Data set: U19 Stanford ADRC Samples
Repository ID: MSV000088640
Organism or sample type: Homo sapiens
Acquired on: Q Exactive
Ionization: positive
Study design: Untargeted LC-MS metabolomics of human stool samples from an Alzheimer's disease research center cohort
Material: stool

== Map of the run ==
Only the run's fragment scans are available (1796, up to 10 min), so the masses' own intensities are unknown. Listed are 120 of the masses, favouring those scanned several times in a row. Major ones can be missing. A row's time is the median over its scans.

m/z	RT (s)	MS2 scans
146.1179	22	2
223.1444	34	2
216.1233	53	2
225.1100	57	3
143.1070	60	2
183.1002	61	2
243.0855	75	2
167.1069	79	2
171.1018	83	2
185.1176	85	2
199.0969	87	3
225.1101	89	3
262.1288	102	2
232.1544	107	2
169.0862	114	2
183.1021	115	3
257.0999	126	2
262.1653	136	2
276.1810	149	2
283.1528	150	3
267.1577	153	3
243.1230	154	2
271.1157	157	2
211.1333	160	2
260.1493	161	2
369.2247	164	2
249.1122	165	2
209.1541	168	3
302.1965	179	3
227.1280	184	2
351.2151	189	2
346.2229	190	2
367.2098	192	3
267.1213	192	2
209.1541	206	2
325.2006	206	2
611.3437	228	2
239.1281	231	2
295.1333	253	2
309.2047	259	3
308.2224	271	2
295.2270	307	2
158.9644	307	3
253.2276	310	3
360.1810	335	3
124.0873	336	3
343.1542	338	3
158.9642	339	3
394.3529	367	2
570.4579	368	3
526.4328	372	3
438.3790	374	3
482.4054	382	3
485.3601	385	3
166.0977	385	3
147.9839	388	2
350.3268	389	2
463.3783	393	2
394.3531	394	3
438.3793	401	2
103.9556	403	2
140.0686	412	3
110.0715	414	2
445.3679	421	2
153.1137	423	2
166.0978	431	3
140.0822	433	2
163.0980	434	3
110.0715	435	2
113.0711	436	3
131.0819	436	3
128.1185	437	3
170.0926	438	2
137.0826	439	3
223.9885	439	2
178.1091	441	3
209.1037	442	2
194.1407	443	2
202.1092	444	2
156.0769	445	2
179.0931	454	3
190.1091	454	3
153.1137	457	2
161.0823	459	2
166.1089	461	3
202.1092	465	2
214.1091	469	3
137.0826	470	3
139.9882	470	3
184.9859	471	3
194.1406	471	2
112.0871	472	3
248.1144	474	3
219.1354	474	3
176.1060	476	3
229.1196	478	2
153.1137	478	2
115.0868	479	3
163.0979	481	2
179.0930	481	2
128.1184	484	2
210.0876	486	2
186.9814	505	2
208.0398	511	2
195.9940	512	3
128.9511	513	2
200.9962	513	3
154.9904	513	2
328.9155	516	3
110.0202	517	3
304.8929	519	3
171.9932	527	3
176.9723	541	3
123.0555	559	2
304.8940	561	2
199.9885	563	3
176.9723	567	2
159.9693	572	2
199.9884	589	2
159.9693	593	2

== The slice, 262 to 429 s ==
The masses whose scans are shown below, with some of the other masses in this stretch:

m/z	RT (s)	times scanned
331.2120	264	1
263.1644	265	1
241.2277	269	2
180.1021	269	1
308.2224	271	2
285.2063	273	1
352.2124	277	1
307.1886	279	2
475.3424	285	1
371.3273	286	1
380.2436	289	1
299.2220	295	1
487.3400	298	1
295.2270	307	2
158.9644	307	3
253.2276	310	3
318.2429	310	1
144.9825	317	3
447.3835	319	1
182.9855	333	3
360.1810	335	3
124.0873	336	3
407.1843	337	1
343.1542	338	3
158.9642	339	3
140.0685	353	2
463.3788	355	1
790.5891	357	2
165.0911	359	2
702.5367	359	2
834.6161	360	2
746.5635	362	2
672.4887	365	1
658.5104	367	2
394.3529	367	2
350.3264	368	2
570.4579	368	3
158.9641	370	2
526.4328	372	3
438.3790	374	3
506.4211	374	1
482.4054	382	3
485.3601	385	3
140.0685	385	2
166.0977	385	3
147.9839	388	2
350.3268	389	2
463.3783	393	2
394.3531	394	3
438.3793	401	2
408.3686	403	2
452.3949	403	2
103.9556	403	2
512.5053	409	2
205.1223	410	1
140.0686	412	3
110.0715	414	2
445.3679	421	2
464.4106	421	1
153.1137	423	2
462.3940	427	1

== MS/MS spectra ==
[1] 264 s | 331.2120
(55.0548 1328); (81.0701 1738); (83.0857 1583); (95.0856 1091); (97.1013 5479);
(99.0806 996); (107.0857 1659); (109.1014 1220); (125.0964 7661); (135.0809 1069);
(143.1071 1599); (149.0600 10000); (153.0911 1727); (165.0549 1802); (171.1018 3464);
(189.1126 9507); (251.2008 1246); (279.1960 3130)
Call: Likely formula C17H30O6 ([M+H]+, ion C17H31O6+). Estimated probability 0.72.
Peak formulas, by exact mass:
  55.0548 = C4H7+
  81.0701 = C6H9+
  83.0857 = C6H11+
  95.0856 = C7H11+
  97.1013 = C7H13+
  99.0806 = C6H11O+
  107.0857 = C8H11+
  109.1014 = C8H13+
  125.0964 = C8H13O+
  135.0809 = C9H11O+
  143.1071 = C8H15O2+
  149.0600 = C9H9O2+
  153.0911 = C9H13O2+
  165.0549 = C9H9O3+
  171.1018 = C9H15O3+
  189.1126 = C9H17O4+
  251.2008 = C16H27O2+

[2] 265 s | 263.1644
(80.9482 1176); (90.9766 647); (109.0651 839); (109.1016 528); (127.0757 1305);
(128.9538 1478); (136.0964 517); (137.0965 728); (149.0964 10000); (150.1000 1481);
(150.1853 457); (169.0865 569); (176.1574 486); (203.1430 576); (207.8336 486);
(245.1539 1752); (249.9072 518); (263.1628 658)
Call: Likely formula C16H22O3 ([M+H]+, ion C16H23O3+). Estimated probability 0.93.
Ranked candidates for C16H22O3 [M+H]+:
  Cc1cc(C)c2c(c1C)OC(C)(CCC(=O)O)CC2 (in silico) (0.16)
  CC(=CCc1c(O)cc(C)c(C)c1C)CCC(=O)O (0.06)
  something else (0.78)
Peak formulas, by exact mass:
  109.0651 = C7H9O+
  109.1016 = C8H13+
  127.0757 = C7H11O2+
  137.0965 = C9H13O+
  149.0964 = C10H13O+
  169.0865 = C9H13O3+
  203.1430 = C14H19O+
  245.1539 = C16H21O2+
  263.1628 = C16H23O3+ (precursor)

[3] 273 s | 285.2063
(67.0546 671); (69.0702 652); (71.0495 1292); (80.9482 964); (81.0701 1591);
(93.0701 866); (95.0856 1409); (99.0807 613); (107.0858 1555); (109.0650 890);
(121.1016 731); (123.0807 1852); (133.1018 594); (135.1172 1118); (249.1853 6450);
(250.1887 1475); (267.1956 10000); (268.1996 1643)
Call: Likely formula C16H28O4 ([M+H]+, ion C16H29O4+). Estimated probability 0.75.
Peak formulas, by exact mass:
  67.0546 = C5H7+
  69.0702 = C5H9+
  71.0495 = C4H7O+
  81.0701 = C6H9+
  93.0701 = C7H9+
  95.0856 = C7H11+
  99.0807 = C6H11O+
  107.0858 = C8H11+
  109.0650 = C7H9O+
  121.1016 = C9H13+
  123.0807 = C8H11O+
  133.1018 = C10H13+
  135.1172 = C10H15+
  249.1853 = C16H25O2+
  267.1956 = C16H27O3+

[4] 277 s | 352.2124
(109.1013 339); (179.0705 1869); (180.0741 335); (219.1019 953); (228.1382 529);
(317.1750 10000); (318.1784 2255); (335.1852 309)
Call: Likely formula C19H26O5 ([M+NH4]+, ion C19H30NO5+). Estimated probability 0.98.
Peak formulas, by exact mass:
  179.0705 = C10H11O3+
  219.1019 = C13H15O3+
  317.1750 = C19H25O4+

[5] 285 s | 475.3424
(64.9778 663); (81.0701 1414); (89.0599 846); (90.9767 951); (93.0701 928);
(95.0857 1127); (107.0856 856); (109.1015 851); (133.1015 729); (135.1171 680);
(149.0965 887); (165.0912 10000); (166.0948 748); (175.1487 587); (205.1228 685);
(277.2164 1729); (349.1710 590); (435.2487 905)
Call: Best ion formula, uncertain: C29H47O5+. Estimated probability 0.84.
Peak formulas, by exact mass:
  81.0701 = C6H9+
  93.0701 = C7H9+
  95.0857 = C7H11+
  107.0856 = C8H11+
  109.1015 = C8H13+
  133.1015 = C10H13+
  135.1171 = C10H15+
  149.0965 = C10H13O+
  165.0912 = C10H13O2+
  175.1487 = C13H19+
  205.1228 = C13H17O2+
  277.2164 = C18H29O2+

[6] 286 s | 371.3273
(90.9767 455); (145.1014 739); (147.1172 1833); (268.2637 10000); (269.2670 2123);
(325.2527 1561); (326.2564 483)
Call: Ion formula C21H43N2O3+; adduct and structure open. Estimated probability 0.99.
Peak formulas, by exact mass:
  145.1014 = C11H13+
  147.1172 = C11H15+
  268.2637 = C17H34NO+

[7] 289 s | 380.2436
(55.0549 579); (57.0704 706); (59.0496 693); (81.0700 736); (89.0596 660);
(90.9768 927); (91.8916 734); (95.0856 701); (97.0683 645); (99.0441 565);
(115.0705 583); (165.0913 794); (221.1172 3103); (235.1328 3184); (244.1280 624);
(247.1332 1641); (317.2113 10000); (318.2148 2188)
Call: Likely formula C21H30O5 ([M+NH4]+, ion C21H34NO5+). Estimated probability 0.92. Likely class: Prenol lipids.
Peak formulas, by exact mass:
  55.0549 = C4H7+
  57.0704 = C4H9+
  59.0496 = C3H7O+
  81.0700 = C6H9+
  95.0856 = C7H11+
  99.0441 = C5H7O2+
  165.0913 = C10H13O2+
  221.1172 = C13H17O3+
  235.1328 = C14H19O3+
  247.1332 = C15H19O3+
  317.2113 = C20H29O3+

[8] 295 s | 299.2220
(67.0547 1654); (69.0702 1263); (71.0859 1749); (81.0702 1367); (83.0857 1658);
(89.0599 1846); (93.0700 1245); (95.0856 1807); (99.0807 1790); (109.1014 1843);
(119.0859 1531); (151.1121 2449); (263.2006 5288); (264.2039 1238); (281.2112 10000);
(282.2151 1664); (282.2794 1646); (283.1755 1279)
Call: Likely formula C17H30O4 ([M+H]+, ion C17H31O4+). Estimated probability 0.96.
Peak formulas, by exact mass:
  67.0547 = C5H7+
  69.0702 = C5H9+
  71.0859 = C5H11+
  81.0702 = C6H9+
  83.0857 = C6H11+
  93.0700 = C7H9+
  95.0856 = C7H11+
  99.0807 = C6H11O+
  109.1014 = C8H13+
  119.0859 = C9H11+
  151.1121 = C10H15O+
  263.2006 = C17H27O2+
  281.2112 = C17H29O3+

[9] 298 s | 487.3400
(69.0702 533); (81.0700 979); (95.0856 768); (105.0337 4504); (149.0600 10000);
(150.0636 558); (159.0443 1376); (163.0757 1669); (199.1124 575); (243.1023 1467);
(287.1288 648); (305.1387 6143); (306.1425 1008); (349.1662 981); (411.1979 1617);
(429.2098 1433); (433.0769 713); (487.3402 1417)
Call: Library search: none. No confident formula. Small ions: 95.0856 C7H11+, 81.0700 C6H9+, 69.0702 C5H9+.

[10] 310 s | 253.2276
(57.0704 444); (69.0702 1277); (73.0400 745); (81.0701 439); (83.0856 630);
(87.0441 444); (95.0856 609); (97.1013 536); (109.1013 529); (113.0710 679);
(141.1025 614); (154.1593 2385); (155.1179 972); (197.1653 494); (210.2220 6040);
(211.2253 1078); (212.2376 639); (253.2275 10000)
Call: Best ion formula, uncertain: C15H29N2O+. Estimated probability 0.68.
Peak formulas, by exact mass:
  57.0704 = C4H9+
  69.0702 = C5H9+
  73.0400 = C2H5N2O+
  81.0701 = C6H9+
  83.0856 = C6H11+
  95.0856 = C7H11+
  97.1013 = C7H13+
  109.1013 = C8H13+
  113.0710 = C5H9N2O+
  141.1025 = C7H13N2O+
  154.1593 = C10H20N+
  155.1179 = C8H15N2O+
  197.1653 = C11H21N2O+
  210.2220 = C14H28N+
  253.2275 = C15H29N2O+ (precursor)

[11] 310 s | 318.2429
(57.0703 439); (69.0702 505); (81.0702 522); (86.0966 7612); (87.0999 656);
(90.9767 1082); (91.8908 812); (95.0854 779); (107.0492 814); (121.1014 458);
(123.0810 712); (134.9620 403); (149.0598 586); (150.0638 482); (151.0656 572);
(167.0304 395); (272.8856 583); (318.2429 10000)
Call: Likely formula C20H31NO2 ([M+H]+, ion C20H32NO2+). Estimated probability 0.85.
Ranked candidates for C20H31NO2 [M+H]+:
  9-(4-hydroxyphenyl)-1-piperidin-1-ylnonan-1-one, O=C(CCCCCCCCc1ccc(O)cc1)N1CCCCC1 (0.24)
  something else (0.76)
Peak formulas, by exact mass:
  57.0703 = C4H9+
  69.0702 = C5H9+
  81.0702 = C6H9+
  86.0966 = C5H12N+
  95.0854 = C7H11+
  107.0492 = C7H7O+
  121.1014 = C9H13+
  123.0810 = C8H11O+
  149.0598 = C9H9O2+
  318.2429 = C20H32NO2+ (precursor)

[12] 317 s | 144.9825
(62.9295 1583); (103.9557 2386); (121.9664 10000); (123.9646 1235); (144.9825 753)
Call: Likely inorganic or metal-containing ion. Estimated probability 0.80.

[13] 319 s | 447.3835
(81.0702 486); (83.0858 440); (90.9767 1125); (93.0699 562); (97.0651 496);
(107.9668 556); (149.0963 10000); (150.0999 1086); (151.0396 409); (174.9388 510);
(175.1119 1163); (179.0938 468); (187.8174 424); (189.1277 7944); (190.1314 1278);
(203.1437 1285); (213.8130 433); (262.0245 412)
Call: Likely formula C29H50O3 ([M+H]+, ion C29H51O3+). Estimated probability 0.94. Likely class: Prenol lipids.
Ranked candidates for C29H50O3 [M+H]+:
  13-hydroxy-alpha-tocopherol, Cc1c(C)c2c(c(C)c1O)CCC(C)(CCCC(C)CCCC(C)CCCC(C)CO)O2 (0.07)
  Cc1c(C)c2c(c(C)c1O)CCC(C)(CCCC(C)CCCC(C)CCCC(C)(C)O)O2 (0.05)
  Tocopherylquinone, CC1=C(C)C(=O)C(CCC(C)(O)CCCC(C)CCCC(C)CCCC(C)C)=C(C)C1=O (0.03)
  something else (0.85)
Peak formulas, by exact mass:
  81.0702 = C6H9+
  83.0858 = C6H11+
  93.0699 = C7H9+
  97.0651 = C6H9O+
  149.0963 = C10H13O+
  151.0396 = C8H7O3+
  175.1119 = C12H15O+
  189.1277 = C13H17O+
  203.1437 = C14H19O+

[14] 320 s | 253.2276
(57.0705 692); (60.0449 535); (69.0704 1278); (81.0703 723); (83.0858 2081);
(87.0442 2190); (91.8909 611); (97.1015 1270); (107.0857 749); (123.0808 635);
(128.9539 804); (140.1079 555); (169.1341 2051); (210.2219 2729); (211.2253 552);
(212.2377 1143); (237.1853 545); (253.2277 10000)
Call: Best ion formula, uncertain: C15H29N2O+. Estimated probability 0.81.
Peak formulas, by exact mass:
  57.0705 = C4H9+
  60.0449 = C2H6NO+
  69.0704 = C5H9+
  81.0703 = C6H9+
  83.0858 = C6H11+
  97.1015 = C7H13+
  107.0857 = C8H11+
  123.0808 = C8H11O+
  140.1079 = C8H14NO+
  169.1341 = C9H17N2O+
  210.2219 = C14H28N+
  253.2277 = C15H29N2O+ (precursor)

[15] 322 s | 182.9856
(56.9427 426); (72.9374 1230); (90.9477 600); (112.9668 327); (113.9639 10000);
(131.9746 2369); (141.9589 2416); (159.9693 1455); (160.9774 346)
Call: Likely inorganic or metal-containing ion. Estimated probability 0.80.

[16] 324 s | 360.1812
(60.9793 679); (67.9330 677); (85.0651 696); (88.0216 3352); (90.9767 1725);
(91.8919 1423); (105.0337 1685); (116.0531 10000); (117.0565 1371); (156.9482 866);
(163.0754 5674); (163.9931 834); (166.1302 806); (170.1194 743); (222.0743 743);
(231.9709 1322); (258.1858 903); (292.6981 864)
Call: Best ion formula, uncertain: C20H26NO5+. A better scan would help confirm this. Some main peaks are unassigned, so the spectrum may be mixed.

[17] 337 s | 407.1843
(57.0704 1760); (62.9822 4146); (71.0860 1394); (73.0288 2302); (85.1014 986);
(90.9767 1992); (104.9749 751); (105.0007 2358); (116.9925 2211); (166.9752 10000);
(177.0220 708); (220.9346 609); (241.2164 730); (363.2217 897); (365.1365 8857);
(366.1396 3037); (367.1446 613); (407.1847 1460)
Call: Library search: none. No confident formula. Mass differences fit C3H6 to 365.1365. Small ions: 85.1014 C6H13+, 73.0288 C3H5O2+, 71.0860 C5H11+, 57.0704 C4H9+.

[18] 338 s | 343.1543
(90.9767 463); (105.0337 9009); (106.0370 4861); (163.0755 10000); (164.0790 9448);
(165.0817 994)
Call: Likely Di(propylene glycol) dibenzoate, CC(COCC(C)OC(=O)c1ccccc1)OC(=O)c1ccccc1 or a close isomer (C20H22O5, [M+H]+). Estimated probability 0.83. Likely class: Benzene and substituted derivatives. A better scan would help confirm this.
Ranked candidates for C20H22O5 [M+H]+:
  Di(propylene glycol) dibenzoate, CC(COCC(C)OC(=O)c1ccccc1)OC(=O)c1ccccc1 (0.26)
  2-(2-benzoyloxypropoxy)propyl benzoate, CC(COC(=O)c1ccccc1)OCC(C)OC(=O)c1ccccc1 (0.17)
  3-(3-benzoyloxypropoxy)propyl benzoate, O=C(OCCCOCCCOC(=O)c1ccccc1)c1ccccc1 (0.06)
  2-(1-benzoyloxypropan-2-yloxy)propyl benzoate, CC(COC(=O)c1ccccc1)OC(C)COC(=O)c1ccccc1 (0.03)
  something else (0.48)
Peak formulas, by exact mass:
  105.0337 = C7H5O+
  163.0755 = C10H11O2+

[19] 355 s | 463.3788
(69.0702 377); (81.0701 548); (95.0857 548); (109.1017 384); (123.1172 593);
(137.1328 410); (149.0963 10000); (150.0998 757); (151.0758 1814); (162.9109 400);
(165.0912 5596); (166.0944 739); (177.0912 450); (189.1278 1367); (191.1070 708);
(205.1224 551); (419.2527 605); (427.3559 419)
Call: Likely formula C29H50O4 ([M+H]+, ion C29H51O4+). Estimated probability 0.80. Likely class: Prenol lipids.
Ranked candidates for C29H50O4 [M+H]+:
  Cc1c(C)c2c(c(C)c1O)CCC(C)(CCCC(C)CCCC(C)(O)CCCC(C)(C)O)O2 (0.16)
  CC(=O)C12OC(C)(CCCC(C)CCCC(C)CCCC(C)C)CCC1(O)C(=O)C(C)=C2C (0.16)
  Alpha-Tocospiro A, CC(=O)C1(O)C(C)=C(C)C(=O)C12CCC(C)(CCCC(C)CCCC(C)CCCC(C)C)O2 (0.07)
  Cc1c(C)c2c(c(C)c1O)CCC(C)(CCCC(C)CC(O)CC(C)CCCC(C)(C)O)O2 (0.04)
  something else (0.57)
Peak formulas, by exact mass:
  81.0701 = C6H9+
  95.0857 = C7H11+
  123.1172 = C9H15+
  137.1328 = C10H17+
  149.0963 = C10H13O+
  151.0758 = C9H11O2+
  165.0912 = C10H13O2+
  177.0912 = C11H13O2+
  189.1278 = C13H17O+
  191.1070 = C12H15O2+
  205.1224 = C13H17O2+
  427.3559 = C29H47O2+

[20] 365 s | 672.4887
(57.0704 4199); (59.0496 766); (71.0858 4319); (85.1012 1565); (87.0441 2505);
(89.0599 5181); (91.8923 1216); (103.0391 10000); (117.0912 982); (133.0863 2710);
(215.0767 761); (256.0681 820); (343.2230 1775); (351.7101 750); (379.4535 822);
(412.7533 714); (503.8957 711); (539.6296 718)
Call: Likely formula C33H66O12 ([M+NH4]+, ion C33H70NO12+). Estimated probability 0.94. Likely class: Carboxylic acids and derivatives.
Ranked candidates for C33H66O12 [M+NH4]+:
  CCCCCCCCCCCCCOCCOCCOCCOCCOCCOCCOCCOCCOCCOCC(=O)O (0.52)
  something else (0.48)
Peak formulas, by exact mass:
  57.0704 = C4H9+
  59.0496 = C3H7O+
  71.0858 = C5H11+
  85.1012 = C6H13+
  87.0441 = C4H7O2+
  89.0599 = C4H9O2+
  103.0391 = C4H7O3+
  117.0912 = C6H13O2+
  133.0863 = C6H13O3+
  215.0767 = C6H15O8+

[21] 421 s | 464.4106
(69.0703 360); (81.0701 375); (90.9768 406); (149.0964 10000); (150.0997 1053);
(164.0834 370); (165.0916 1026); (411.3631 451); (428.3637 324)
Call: Tentatively Cc1c(C)c2c(c(C)c1O)CCC(C)(CCCC(C)CCCC(C)CCCC(C)(C)O)O2 or a related isomer (C29H50O3, [M+NH4]+). Estimated probability 0.50. Likely class: Prenol lipids.
Ranked candidates for C29H50O3 [M+NH4]+:
  Cc1c(C)c2c(c(C)c1O)CCC(C)(CCCC(C)CCCC(C)CCCC(C)(C)O)O2 (0.10)
  13-hydroxy-alpha-tocopherol, Cc1c(C)c2c(c(C)c1O)CCC(C)(CCCC(C)CCCC(C)CCCC(C)CO)O2 (0.07)
  Cc1c(C)c2c(c(C)c1O)CCC(C)(CCCC(C)CCCC(C)CCC(O)C(C)C)O2 (0.04)
  something else (0.79)
Peak formulas, by exact mass:
  149.0964 = C10H13O+
  165.0916 = C10H13O2+
  411.3631 = C29H47O+

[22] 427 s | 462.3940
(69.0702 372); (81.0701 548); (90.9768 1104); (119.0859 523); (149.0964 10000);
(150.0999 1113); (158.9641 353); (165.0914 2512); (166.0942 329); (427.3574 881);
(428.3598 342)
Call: Likely formula C29H48O3 ([M+NH4]+, ion C29H52NO3+). Estimated probability 0.87. Likely class: Prenol lipids.
Peak formulas, by exact mass:
  81.0701 = C6H9+
  119.0859 = C9H11+
  149.0964 = C10H13O+
  165.0914 = C10H13O2+
  427.3574 = C29H47O2+

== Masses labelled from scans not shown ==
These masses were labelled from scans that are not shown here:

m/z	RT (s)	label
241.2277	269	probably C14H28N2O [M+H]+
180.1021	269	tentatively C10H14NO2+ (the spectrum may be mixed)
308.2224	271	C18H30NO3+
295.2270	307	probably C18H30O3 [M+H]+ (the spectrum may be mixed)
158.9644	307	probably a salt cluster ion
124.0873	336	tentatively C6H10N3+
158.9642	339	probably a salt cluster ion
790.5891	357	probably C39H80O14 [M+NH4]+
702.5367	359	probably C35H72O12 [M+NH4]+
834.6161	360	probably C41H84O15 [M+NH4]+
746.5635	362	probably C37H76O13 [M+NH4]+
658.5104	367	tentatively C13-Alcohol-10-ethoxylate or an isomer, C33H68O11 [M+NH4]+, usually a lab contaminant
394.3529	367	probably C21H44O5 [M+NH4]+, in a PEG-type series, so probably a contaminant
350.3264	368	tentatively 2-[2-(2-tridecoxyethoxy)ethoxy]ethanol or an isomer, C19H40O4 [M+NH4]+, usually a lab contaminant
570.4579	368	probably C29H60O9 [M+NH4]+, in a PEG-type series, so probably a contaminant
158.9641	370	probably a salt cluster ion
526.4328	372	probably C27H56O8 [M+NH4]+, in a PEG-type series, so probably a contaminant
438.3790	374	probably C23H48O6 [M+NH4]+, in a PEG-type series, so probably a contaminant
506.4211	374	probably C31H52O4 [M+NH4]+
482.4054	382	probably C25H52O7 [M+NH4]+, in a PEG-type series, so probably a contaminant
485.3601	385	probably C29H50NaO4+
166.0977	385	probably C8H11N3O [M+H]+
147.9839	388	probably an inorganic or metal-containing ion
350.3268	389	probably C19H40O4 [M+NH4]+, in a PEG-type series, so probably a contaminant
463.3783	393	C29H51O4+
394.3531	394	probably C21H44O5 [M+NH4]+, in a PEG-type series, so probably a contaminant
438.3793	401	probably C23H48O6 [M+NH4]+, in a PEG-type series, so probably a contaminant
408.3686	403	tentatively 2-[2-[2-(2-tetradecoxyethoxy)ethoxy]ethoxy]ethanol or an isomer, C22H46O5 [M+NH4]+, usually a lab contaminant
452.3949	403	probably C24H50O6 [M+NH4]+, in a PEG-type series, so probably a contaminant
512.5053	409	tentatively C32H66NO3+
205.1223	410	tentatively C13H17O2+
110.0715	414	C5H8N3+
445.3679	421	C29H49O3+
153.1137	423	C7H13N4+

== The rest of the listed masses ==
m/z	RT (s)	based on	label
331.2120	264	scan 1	probably C17H30O6 [M+H]+
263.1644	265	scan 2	probably C16H22O3 [M+H]+
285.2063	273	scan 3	probably C16H28O4 [M+H]+
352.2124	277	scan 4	probably C19H26O5 [M+NH4]+
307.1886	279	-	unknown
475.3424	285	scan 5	tentatively C29H47O5+
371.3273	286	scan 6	C21H43N2O3+
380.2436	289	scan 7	probably C21H30O5 [M+NH4]+
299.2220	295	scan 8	probably C17H30O4 [M+H]+
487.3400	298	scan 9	unknown
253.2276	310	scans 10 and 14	tentatively C15H29N2O+
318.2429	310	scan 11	probably C20H31NO2 [M+H]+
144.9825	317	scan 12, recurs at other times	probably an inorganic or metal-containing ion (perhaps background, or a peak's tail)
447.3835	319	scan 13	probably C29H50O3 [M+H]+
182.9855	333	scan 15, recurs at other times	probably an inorganic or metal-containing ion (perhaps background, or a peak's tail)
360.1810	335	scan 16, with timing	probably [M+NH4]+ of the molecule that gives 343.1542 (likely Di(propylene glycol) dibenzoate or an isomer), usually a lab contaminant
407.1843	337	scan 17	unknown
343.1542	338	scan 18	likely Di(propylene glycol) dibenzoate or an isomer, C20H22O5 [M+H]+, usually a lab contaminant
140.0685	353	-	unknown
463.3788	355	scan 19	probably C29H50O4 [M+H]+
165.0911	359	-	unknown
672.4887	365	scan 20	probably C33H66O12 [M+NH4]+
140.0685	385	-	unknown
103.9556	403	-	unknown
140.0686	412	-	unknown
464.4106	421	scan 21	tentatively Cc1c(C)c2c(c(C)c1O)CCC(C)(CCCC(C)CCCC(C)CCCC(C)(C)O)O2 or an isomer, C29H50O3 [M+NH4]+
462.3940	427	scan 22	probably C29H48O3 [M+NH4]+

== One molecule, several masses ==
- At 338 s, 2 masses probably come from one molecule, likely Di(propylene glycol) dibenzoate or an isomer (C20H22O5), usually a lab contaminant: 343.1542 [M+H]+ and 360.1810 [M+NH4]+.